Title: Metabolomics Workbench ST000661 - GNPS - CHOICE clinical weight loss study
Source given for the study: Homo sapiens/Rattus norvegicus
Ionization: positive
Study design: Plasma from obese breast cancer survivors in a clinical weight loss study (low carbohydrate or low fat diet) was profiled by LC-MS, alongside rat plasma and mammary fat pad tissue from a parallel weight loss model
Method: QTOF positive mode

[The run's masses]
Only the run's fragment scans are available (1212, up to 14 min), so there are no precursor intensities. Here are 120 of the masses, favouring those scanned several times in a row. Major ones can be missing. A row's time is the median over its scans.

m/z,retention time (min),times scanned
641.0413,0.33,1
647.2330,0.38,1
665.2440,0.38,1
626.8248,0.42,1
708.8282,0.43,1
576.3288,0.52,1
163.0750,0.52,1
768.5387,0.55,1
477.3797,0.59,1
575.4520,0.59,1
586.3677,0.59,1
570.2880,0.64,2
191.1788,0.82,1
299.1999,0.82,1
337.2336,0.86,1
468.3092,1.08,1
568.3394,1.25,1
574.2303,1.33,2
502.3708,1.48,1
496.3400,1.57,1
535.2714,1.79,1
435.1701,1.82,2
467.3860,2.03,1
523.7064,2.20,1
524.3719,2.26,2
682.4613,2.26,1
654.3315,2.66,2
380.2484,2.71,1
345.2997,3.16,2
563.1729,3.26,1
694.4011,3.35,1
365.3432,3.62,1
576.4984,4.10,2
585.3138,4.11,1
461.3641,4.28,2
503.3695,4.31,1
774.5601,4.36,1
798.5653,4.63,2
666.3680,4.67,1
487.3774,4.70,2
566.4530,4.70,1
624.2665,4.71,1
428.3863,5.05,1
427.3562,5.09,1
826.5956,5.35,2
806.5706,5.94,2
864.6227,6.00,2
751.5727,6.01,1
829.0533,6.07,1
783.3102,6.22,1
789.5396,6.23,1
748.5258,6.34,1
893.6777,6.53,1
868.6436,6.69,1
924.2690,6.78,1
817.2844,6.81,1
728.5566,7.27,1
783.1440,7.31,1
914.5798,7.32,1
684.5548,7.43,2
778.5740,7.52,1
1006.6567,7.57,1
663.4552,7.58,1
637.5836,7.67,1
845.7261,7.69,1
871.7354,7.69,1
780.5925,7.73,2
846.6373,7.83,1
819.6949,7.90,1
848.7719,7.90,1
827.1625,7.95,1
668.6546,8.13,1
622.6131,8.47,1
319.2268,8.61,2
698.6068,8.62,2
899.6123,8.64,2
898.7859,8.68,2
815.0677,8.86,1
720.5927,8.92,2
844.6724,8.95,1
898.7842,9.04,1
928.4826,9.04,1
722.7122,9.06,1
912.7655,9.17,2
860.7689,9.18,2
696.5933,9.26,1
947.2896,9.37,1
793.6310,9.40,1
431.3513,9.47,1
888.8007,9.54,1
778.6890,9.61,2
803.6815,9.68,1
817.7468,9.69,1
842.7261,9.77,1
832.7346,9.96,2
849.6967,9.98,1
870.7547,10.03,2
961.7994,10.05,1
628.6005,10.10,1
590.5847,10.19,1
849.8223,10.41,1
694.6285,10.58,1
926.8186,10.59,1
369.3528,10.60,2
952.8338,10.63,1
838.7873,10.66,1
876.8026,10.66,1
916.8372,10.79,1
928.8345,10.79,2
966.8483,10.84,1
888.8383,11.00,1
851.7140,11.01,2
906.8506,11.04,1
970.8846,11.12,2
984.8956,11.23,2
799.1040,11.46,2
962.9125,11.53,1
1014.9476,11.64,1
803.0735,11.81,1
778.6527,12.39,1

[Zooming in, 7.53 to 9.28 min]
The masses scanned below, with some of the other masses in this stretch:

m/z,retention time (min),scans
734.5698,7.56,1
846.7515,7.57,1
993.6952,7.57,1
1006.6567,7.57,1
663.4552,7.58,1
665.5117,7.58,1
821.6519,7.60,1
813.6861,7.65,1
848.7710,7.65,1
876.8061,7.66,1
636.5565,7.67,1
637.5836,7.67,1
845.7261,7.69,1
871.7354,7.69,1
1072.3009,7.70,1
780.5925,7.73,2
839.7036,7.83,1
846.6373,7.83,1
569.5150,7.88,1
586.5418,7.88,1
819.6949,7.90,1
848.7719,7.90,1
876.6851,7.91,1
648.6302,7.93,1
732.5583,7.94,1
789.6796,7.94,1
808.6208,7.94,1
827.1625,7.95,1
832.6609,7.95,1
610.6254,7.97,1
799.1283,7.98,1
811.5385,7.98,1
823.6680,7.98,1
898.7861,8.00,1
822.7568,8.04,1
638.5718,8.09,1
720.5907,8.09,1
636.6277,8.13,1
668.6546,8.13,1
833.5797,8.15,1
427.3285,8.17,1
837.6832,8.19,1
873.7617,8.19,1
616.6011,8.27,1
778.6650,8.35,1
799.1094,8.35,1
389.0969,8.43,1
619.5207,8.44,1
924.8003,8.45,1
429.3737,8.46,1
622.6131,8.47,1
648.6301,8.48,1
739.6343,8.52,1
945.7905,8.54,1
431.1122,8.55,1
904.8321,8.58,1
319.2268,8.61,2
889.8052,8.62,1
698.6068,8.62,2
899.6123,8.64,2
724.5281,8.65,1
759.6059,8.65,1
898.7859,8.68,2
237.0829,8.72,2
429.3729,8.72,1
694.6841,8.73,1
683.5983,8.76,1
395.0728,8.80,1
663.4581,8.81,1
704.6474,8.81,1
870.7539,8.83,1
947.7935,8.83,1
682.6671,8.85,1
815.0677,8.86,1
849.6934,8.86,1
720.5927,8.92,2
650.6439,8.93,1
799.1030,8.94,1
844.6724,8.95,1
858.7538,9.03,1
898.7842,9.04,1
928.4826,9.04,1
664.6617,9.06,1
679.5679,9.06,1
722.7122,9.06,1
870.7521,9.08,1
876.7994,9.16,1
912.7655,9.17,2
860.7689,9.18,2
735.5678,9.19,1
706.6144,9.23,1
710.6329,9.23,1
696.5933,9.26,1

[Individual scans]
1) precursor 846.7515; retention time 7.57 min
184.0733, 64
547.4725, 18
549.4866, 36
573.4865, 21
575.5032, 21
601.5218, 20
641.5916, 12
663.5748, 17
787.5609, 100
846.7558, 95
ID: triacylglycerol; TG 50:3; C53H96O6; [M+NH4]+.
Annotated peaks: 547.4725 = C35H63O4+ | 549.4866 = C35H65O4+ | 573.4865 = C37H65O4+ | 575.5032 = C37H67O4+ | 601.5218 = C39H69O4+ | 846.7558 = C53H100NO6+ precursor

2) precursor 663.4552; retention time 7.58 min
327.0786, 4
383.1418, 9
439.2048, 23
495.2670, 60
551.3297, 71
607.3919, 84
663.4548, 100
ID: Neutral formula C42H63O4P ([M+H]+); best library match Tris(2,4-di-tert-butylphenyl)phosphate, SMILES CC(C)(C)c1ccc(OP(=O)(Oc2ccc(C(C)(C)C)cc2C(C)(C)C)Oc2ccc(C(C)(C)C)cc2C(C)(C)C)c(C(C)(C)C)c1. A positional isomer or stereoisomer could give the same spectrum. Class: Organic acids and derivatives > Organic phosphoric acids and derivatives.
Annotated peaks: 383.1418 = C22H24O4P+ | 439.2048 = C26H32O4P+ | 495.2670 = C30H40O4P+ | 551.3297 = C34H48O4P+ | 607.3919 = C38H56O4P+ (loss of C4H8) | 663.4548 = C42H64O4P+ precursor

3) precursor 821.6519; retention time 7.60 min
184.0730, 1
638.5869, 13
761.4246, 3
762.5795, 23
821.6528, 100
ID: Ion C46H91N2NaO6P+, likely [M+Na]+ of C46H91N2O6P; structure open. Likely class: Sphingolipids.
Annotated peaks: 762.5795 = C43H82NNaO6P+ (loss of C3H9N) | 821.6528 = C46H91N2NaO6P+ precursor

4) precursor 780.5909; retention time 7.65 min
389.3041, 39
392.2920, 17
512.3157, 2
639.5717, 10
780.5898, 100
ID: A weak lead: PE O-40:5, C45H82NO7P, [M+H]+.
Annotated peaks: 389.3041 = C25H41O3+ | 392.2920 = C20H43NO4P+ | 512.3157 = C27H47NO6P+ | 639.5717 = C43H75O3+ | 780.5898 = C45H83NO7P+ precursor

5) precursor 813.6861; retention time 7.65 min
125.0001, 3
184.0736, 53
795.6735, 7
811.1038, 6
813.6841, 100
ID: Lipid: SM 42:2;O2 (C47H93N2O6P, [M+H]+). Sum composition; the individual chains are not resolved.
Annotated peaks: 125.0001 = C2H6O4P+ | 184.0736 = C5H15NO4P+ | 795.6735 = C47H92N2O5P+ (loss of H2O) | 813.6841 = C47H94N2O6P+ precursor

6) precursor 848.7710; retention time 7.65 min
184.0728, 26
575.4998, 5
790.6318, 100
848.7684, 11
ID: Ion formula probably C53H102NO6+.

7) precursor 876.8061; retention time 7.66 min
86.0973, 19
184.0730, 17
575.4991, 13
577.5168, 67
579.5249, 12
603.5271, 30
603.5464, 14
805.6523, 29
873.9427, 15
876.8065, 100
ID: Ion formula probably C55H106NO6+.

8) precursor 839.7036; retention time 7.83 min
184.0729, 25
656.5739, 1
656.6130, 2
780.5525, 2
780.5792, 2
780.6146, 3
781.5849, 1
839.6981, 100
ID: Level 3: SM 44:3;O2 | C49H95N2O6P | [M+H]+. Only the total of carbons and double bonds is known.
Annotated peaks: 184.0729 = C5H15NO4P+ | 656.5739 = C39H79NO4P+ | 839.6981 = C49H96N2O6P+ precursor

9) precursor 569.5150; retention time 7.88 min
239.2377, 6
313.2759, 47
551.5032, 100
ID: Ion formula probably C35H69O5+.
Annotated peaks: 239.2377 = C16H31O+ | 313.2759 = C19H37O3+ | 551.5032 = C35H67O4+ (loss of H2O)

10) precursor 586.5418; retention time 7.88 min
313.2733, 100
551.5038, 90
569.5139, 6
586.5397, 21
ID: Fragments are those of a diacylglycerol. Mass fits DG 16:0_16:0, C35H68O5, as [M+NH4]+.
Annotated peaks: 313.2733 = C19H37O3+ | 551.5038 = C35H67O4+ (loss of H2O + NH3) | 569.5139 = C35H69O5+ (loss of NH3) | 586.5397 = C35H72NO5+ precursor

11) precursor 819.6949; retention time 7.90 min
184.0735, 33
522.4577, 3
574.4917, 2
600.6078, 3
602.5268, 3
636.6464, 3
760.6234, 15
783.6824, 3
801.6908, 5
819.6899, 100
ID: A weak lead: PC O-38:1, C46H92NO7P, [M+NH4]+.
Annotated peaks: 184.0735 = C5H15NO4P+ | 602.5268 = C35H73NO4P+ | 636.6464 = C45H82N+ | 760.6234 = C43H87NO7P+ (loss of C3H9N) | 819.6899 = C46H96N2O7P+ precursor

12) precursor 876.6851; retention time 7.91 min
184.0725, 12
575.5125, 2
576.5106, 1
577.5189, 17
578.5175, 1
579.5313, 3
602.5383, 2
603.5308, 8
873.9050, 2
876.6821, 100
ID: Lipid: PC O-44:6 (C52H94NO7P, [M+H]+).
Annotated peaks: 184.0725 = C5H15NO4P+ | 577.5189 = C37H69O4+ | 578.5175 = C36H68NO4+ | 579.5313 = C37H71O4+ | 876.6821 = C52H95NO7P+ precursor

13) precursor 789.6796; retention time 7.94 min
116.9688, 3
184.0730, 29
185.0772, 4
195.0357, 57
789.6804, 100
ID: Ion formula probably C45H94N2O6P+.

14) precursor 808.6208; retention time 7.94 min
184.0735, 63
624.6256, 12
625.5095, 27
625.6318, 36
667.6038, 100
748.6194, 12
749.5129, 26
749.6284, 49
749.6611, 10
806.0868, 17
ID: Ion formula probably C47H87NO7P+. Likely class: Glycerophospholipids. This scan alone may not settle the call.
Annotated peaks: 184.0735 = C5H15NO4P+ | 624.6256 = C40H82NO3+ | 625.5095 = C40H67NO4+• | 625.6318 = C44H81O+ | 667.6038 = C45H79O3+

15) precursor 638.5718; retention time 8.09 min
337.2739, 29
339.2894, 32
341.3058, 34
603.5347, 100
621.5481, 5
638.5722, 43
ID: Level 3: DG 36:2 | C39H72O5 | [M+NH4]+.
Annotated peaks: 337.2739 = C21H37O3+ | 339.2894 = C21H39O3+ | 341.3058 = C21H41O3+ | 603.5347 = C39H71O4+ (loss of H2O + NH3) | 621.5481 = C39H73O5+ (loss of NH3) | 638.5722 = C39H76NO5+ precursor

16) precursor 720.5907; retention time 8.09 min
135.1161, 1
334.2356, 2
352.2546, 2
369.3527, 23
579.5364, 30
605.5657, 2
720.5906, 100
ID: [M+NH4]+ of C47H74O4; best candidate, uncertain: CCCCCC(O)C=CC1C(=O)C=CC1CC=CCCCC(=O)OC1CCC2(C)C(=CCC3C2CCC2(C)C(C(C)CCCC(C)C)CCC32)C1. Likely class: Steroids and steroid derivatives. This scan alone may not settle the call.
Possible structures for C47H74O4 [M+NH4]+ (probability): 61% CCCCCC(O)C=CC1C(=O)C=CC1CC=CCCCC(=O)OC1CCC2(C)C(=CCC3C2CCC2(C)C(C(C)CCCC(C)C)CCC32)C1 | 39% none of these
Annotated peaks: 135.1161 = C10H15+ | 369.3527 = C27H45+ | 579.5364 = C37H71O4+ | 605.5657 = C43H73O+ | 720.5906 = C47H78NO4+ precursor

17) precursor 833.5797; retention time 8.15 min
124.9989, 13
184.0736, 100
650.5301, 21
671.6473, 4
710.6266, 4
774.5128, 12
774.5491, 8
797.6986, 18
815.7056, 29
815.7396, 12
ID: Ion formula probably C47H82N2O8P+.
Annotated peaks: 184.0736 = C5H15NO4P+

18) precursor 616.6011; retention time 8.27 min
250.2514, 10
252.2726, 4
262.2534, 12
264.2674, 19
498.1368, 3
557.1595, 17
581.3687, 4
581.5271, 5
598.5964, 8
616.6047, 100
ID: Level 3: Cer 41:2;O2 | C41H79NO3 | [M+H-H2O]+.
Annotated peaks: 262.2534 = C18H32N+ | 264.2674 = C18H34N+ | 598.5964 = C41H76NO+ (loss of H2O) | 616.6047 = C41H78NO2+ precursor

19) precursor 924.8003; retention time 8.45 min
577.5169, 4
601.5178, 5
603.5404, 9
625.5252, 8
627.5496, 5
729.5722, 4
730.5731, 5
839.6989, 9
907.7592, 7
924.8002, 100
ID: Ion formula C59H106NO6+; adduct and structure open. Likely class: Glycerolipids.
Annotated peaks: 577.5169 = C37H69O4+ | 601.5178 = C39H69O4+ | 839.6989 = C53H93NO6+• | 924.8002 = C59H106NO6+ precursor

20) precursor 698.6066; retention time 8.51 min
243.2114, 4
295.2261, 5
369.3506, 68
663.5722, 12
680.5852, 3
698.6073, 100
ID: Ion C45H80NO4+, likely [M+NH4]+ of C45H76O4; structure open. Likely class: Steroids and steroid derivatives.
Annotated peaks: 243.2114 = C18H27+ | 295.2261 = C18H31O3+ | 369.3506 = C27H45+ | 663.5722 = C45H75O3+ (loss of H2O + NH3) | 698.6073 = C45H80NO4+ precursor

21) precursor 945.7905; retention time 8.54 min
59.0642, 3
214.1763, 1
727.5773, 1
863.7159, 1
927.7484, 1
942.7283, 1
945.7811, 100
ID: Ion formula probably C57H105N2O8+. This ion alone may not settle the call.

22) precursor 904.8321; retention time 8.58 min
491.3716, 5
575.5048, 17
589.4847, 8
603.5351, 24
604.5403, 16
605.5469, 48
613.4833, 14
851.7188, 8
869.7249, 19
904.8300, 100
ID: Level 3: TG 54:2 | C57H106O6 | [M+NH4]+.
Annotated peaks: 491.3716 = C30H51O5+ | 575.5048 = C37H67O4+ | 603.5351 = C39H71O4+ | 604.5403 = C39H72O4+• | 605.5469 = C39H73O4+ | 904.8300 = C57H110NO6+ precursor

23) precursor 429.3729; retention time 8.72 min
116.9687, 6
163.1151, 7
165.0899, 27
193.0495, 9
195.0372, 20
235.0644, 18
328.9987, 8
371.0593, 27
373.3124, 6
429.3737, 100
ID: Ion formula probably C29H49O2+. This scan alone may not settle the call.

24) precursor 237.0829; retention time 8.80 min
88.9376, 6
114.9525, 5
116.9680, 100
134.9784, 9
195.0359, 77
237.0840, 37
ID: Likely inorganic or metal-containing ion.

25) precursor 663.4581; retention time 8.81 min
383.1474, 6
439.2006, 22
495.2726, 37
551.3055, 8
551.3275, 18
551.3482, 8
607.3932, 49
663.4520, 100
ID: [M+H]+ of C42H63O4P; best candidate, uncertain: Tris(2,4-di-tert-butylphenyl)phosphate, CC(C)(C)c1ccc(OP(=O)(Oc2ccc(C(C)(C)C)cc2C(C)(C)C)Oc2ccc(C(C)(C)C)cc2C(C)(C)C)c(C(C)(C)C)c1. Likely class: Organic phosphoric acids and derivatives.
Possible structures for C42H63O4P [M+H]+ (probability): 65% Tris(2,4-di-tert-butylphenyl)phosphate, CC(C)(C)c1ccc(OP(=O)(Oc2ccc(C(C)(C)C)cc2C(C)(C)C)Oc2ccc(C(C)(C)C)cc2C(C)(C)C)c(C(C)(C)C)c1 | 35% none of these
Annotated peaks: 439.2006 = C26H32O4P+ | 551.3275 = C34H48O4P+ | 607.3932 = C38H56O4P+ (loss of C4H8) | 663.4520 = C42H64O4P+ precursor

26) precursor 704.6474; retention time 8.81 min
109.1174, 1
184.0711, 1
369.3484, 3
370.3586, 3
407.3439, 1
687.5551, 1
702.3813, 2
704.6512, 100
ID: Ion formula probably C45H87NO2P+.

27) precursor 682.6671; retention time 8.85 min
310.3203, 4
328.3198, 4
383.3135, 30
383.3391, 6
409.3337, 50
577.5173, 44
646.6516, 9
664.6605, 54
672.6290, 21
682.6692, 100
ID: Likely the lipid Cer 43:0;O3 (C43H87NO4, [M+H]+).

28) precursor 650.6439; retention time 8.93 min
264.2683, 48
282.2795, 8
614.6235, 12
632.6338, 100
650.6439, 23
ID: Level 3: Cer 18:1;O2/24:0 | C42H83NO3 | [M+H]+. Double-bond positions are not determined.
Annotated peaks: 264.2683 = C18H34N+ | 282.2795 = C18H36NO+ | 614.6235 = C42H80NO+ (loss of 2 H2O) | 632.6338 = C42H82NO2+ (loss of H2O) | 650.6439 = C42H84NO3+ precursor

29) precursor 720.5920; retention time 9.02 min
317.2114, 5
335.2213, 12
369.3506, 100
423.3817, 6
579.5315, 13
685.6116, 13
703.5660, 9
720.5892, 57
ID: [M+NH4]+ of C47H74O4, probably CCCCCC(O)C=CC1C(=O)C=CC1CC=CCCCC(=O)OC1CCC2(C)C(=CCC3C2CCC2(C)C(C(C)CCCC(C)C)CCC32)C1. Likely class: Steroids and steroid derivatives.
Possible structures for C47H74O4 [M+NH4]+ (probability): 75% CCCCCC(O)C=CC1C(=O)C=CC1CC=CCCCC(=O)OC1CCC2(C)C(=CCC3C2CCC2(C)C(C(C)CCCC(C)C)CCC32)C1 | 25% none of these
Annotated peaks: 317.2114 = C20H29O3+ | 335.2213 = C20H31O4+ | 369.3506 = C27H45+ | 423.3817 = C27H51O3+ | 579.5315 = C37H71O4+ | 703.5660 = C47H75O4+ (loss of NH3) | 720.5892 = C47H78NO4+ precursor

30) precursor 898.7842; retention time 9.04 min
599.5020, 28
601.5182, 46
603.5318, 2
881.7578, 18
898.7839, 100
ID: [M+NH4]+ of TG 54:5, C57H100O6 (rule-based lipid annotation).
Annotated peaks: 599.5020 = C39H67O4+ | 601.5182 = C39H69O4+ | 603.5318 = C39H71O4+ | 881.7578 = C57H101O6+ (loss of NH3) | 898.7839 = C57H104NO6+ precursor

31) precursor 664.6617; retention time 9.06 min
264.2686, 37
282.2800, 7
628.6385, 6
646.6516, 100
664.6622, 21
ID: [M+H]+ of Cer 18:1;O2/25:0, C43H85NO3 (rule-based lipid annotation).
Annotated peaks: 264.2686 = C18H34N+ | 282.2800 = C18H36NO+ | 628.6385 = C43H82NO+ (loss of 2 H2O) | 646.6516 = C43H84NO2+ (loss of H2O) | 664.6622 = C43H86NO3+ precursor

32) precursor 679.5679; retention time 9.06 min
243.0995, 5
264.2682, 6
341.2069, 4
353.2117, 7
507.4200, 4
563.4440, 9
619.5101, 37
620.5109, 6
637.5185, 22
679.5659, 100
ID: Likely inorganic or metal-containing ion.

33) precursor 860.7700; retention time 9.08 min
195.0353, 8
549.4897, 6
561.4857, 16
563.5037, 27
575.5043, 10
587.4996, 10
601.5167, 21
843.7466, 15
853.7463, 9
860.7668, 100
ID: Lipid: TG 51:3 (C54H98O6, [M+NH4]+).
Annotated peaks: 549.4897 = C35H65O4+ | 561.4857 = C36H65O4+ | 563.5037 = C36H67O4+ | 575.5043 = C37H67O4+ | 601.5167 = C39H69O4+ | 843.7466 = C54H99O6+ (loss of NH3) | 860.7668 = C54H102NO6+ precursor

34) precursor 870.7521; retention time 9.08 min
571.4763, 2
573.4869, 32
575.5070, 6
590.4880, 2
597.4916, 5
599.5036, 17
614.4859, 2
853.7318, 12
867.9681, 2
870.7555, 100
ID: Level 3: TG 52:5 | C55H96O6 | [M+NH4]+.
Annotated peaks: 571.4763 = C37H63O4+ | 573.4869 = C37H65O4+ | 575.5070 = C37H67O4+ | 597.4916 = C39H65O4+ | 599.5036 = C39H67O4+ | 853.7318 = C55H97O6+ (loss of NH3) | 870.7555 = C55H100NO6+ precursor

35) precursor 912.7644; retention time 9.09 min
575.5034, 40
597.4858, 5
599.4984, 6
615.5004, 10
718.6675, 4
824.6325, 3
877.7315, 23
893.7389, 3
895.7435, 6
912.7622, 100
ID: Ion formula probably C57H102NO7+. This ion alone may not settle the call.
Annotated peaks: 575.5034 = C37H67O4+ | 597.4858 = C39H65O4+ | 615.5004 = C39H67O5+ | 718.6675 = C46H88NO4+ | 877.7315 = C57H97O6+ (loss of H2O + NH3) | 895.7435 = C57H99O7+ (loss of NH3) | 912.7622 = C57H102NO7+ precursor

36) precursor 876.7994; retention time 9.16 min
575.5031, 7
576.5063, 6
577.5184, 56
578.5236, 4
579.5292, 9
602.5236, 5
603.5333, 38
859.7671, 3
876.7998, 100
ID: Level 3: TG 52:2 | C55H102O6 | [M+NH4]+.
Annotated peaks: 575.5031 = C37H67O4+ | 577.5184 = C37H69O4+ | 603.5333 = C39H71O4+ | 876.7998 = C55H106NO6+ precursor

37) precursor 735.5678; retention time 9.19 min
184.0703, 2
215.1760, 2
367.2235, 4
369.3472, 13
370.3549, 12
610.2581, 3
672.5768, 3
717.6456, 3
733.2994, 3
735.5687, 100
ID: A weak lead: CE 22:6;O, C49H76O3, [M+Na]+. This ion alone may not settle the call.
Annotated peaks: 367.2235 = C22H32NaO3+ | 735.5687 = C49H76NaO3+ precursor

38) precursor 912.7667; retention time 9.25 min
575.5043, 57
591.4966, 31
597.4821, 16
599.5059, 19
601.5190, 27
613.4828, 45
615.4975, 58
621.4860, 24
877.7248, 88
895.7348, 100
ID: Ion formula probably C57H102NO7+.
Annotated peaks: 575.5043 = C37H67O4+ | 591.4966 = C37H67O5+ | 599.5059 = C39H67O4+ | 601.5190 = C39H69O4+ | 613.4828 = C39H65O5+ | 615.4975 = C39H67O5+ | 877.7248 = C57H97O6+ (loss of H2O + NH3) | 895.7348 = C57H99O7+ (loss of NH3)

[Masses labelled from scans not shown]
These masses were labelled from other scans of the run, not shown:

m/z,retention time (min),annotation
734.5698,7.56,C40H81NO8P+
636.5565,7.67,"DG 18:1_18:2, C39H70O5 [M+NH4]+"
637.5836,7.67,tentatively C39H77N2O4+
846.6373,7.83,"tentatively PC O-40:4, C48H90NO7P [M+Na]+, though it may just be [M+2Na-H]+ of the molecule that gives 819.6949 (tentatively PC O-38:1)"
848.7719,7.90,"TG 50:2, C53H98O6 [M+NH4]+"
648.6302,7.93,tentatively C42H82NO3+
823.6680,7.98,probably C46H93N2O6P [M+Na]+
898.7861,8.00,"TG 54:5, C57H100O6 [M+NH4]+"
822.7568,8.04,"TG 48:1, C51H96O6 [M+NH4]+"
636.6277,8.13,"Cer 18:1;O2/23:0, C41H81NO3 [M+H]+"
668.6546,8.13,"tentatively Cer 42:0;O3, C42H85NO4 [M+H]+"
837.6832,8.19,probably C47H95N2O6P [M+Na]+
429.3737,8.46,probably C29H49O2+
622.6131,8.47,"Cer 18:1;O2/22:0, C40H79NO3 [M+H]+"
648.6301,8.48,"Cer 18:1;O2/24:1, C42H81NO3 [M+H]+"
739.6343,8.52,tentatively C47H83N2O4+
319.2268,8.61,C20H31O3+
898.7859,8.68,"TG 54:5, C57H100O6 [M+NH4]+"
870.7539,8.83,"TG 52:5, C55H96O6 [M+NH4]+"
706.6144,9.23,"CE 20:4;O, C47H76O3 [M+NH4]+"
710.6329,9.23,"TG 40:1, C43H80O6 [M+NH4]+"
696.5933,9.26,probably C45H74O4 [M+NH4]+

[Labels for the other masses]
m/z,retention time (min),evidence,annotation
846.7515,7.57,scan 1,"TG 50:3, C53H96O6 [M+NH4]+"
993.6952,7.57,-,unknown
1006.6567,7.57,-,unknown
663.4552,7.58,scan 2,"putatively Tris(2,4-di-tert-butylphenyl)phosphate, C42H63O4P [M+H]+, usually a lab contaminant"
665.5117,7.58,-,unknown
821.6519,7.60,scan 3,probably C46H91N2O6P [M+Na]+
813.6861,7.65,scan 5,"SM 42:2;O2, C47H93N2O6P [M+H]+"
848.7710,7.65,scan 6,tentatively C53H102NO6+
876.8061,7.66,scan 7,tentatively C55H106NO6+
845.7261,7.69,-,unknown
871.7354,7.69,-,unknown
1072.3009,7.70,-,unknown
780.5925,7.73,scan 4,"tentatively PE O-40:5, C45H82NO7P [M+H]+"
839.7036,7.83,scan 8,"SM 44:3;O2, C49H95N2O6P [M+H]+"
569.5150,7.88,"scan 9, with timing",probably [M+H]+ of the molecule that gives 586.5418 (DG 16:0_16:0)
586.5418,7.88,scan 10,"DG 16:0_16:0, C35H68O5 [M+NH4]+"
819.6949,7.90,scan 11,"tentatively PC O-38:1, C46H92NO7P [M+NH4]+"
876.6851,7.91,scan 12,"PC O-44:6, C52H94NO7P [M+H]+"
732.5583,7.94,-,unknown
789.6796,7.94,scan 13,tentatively C45H94N2O6P+
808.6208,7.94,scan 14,tentatively C47H87NO7P+
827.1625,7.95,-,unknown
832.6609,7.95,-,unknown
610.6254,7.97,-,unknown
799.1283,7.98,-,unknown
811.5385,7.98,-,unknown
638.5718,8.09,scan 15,"DG 36:2, C39H72O5 [M+NH4]+"
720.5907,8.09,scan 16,"tentatively CCCCCC(O)C=CC1C(=O)C=CC1CC=CCCCC(=O)OC1CCC2(C)C(=CCC3C2CCC2(C)C(C(C)CCCC(C)C)CCC32)C1, C47H74O4 [M+NH4]+"
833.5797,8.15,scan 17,tentatively C47H82N2O8P+
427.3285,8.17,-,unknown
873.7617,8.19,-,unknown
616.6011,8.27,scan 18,"Cer 41:2;O2, C41H79NO3 [M+H-H2O]+"
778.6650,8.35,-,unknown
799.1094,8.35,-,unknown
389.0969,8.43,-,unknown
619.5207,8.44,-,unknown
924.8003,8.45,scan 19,C59H106NO6+
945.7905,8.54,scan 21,tentatively C57H105N2O8+
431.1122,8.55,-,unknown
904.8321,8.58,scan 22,"TG 54:2, C57H106O6 [M+NH4]+"
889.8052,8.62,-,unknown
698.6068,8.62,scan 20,probably C45H76O4 [M+NH4]+
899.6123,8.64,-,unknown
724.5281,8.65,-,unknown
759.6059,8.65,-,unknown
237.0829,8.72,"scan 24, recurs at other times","probably an inorganic or metal-containing ion (perhaps background, or a peak's tail)"
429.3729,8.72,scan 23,tentatively C29H49O2+
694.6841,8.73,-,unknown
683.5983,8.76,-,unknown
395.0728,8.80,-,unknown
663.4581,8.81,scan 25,"tentatively Tris(2,4-di-tert-butylphenyl)phosphate, C42H63O4P [M+H]+, usually a lab contaminant"
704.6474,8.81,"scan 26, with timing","tentatively C45H87NO2P+, though it may just be [M+Na]+ of the molecule that gives 682.6671 (likely Cer 43:0;O3)"
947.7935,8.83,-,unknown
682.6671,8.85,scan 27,"likely Cer 43:0;O3, C43H87NO4 [M+H]+"
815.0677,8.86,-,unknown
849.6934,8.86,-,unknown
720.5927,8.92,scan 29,"likely CCCCCC(O)C=CC1C(=O)C=CC1CC=CCCCC(=O)OC1CCC2(C)C(=CCC3C2CCC2(C)C(C(C)CCCC(C)C)CCC32)C1, C47H74O4 [M+NH4]+"
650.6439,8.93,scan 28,"Cer 18:1;O2/24:0, C42H83NO3 [M+H]+"
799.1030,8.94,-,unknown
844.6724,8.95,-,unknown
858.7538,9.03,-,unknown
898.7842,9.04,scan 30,"TG 54:5, C57H100O6 [M+NH4]+"
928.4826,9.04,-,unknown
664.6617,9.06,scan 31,"Cer 18:1;O2/25:0, C43H85NO3 [M+H]+"
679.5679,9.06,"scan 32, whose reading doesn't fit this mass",unknown
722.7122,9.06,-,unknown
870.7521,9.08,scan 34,"TG 52:5, C55H96O6 [M+NH4]+"
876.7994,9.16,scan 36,"TG 52:2, C55H102O6 [M+NH4]+"
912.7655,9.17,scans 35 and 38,tentatively C57H102NO7+
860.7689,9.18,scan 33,"TG 51:3, C54H98O6 [M+NH4]+"
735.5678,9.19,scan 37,"tentatively CE 22:6;O, C49H76O3 [M+Na]+"

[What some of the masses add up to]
- At 7.88 min, 2 masses probably come from one molecule, DG 16:0_16:0 (C35H68O5): 586.5418 [M+NH4]+ and 569.5150 [M+H]+.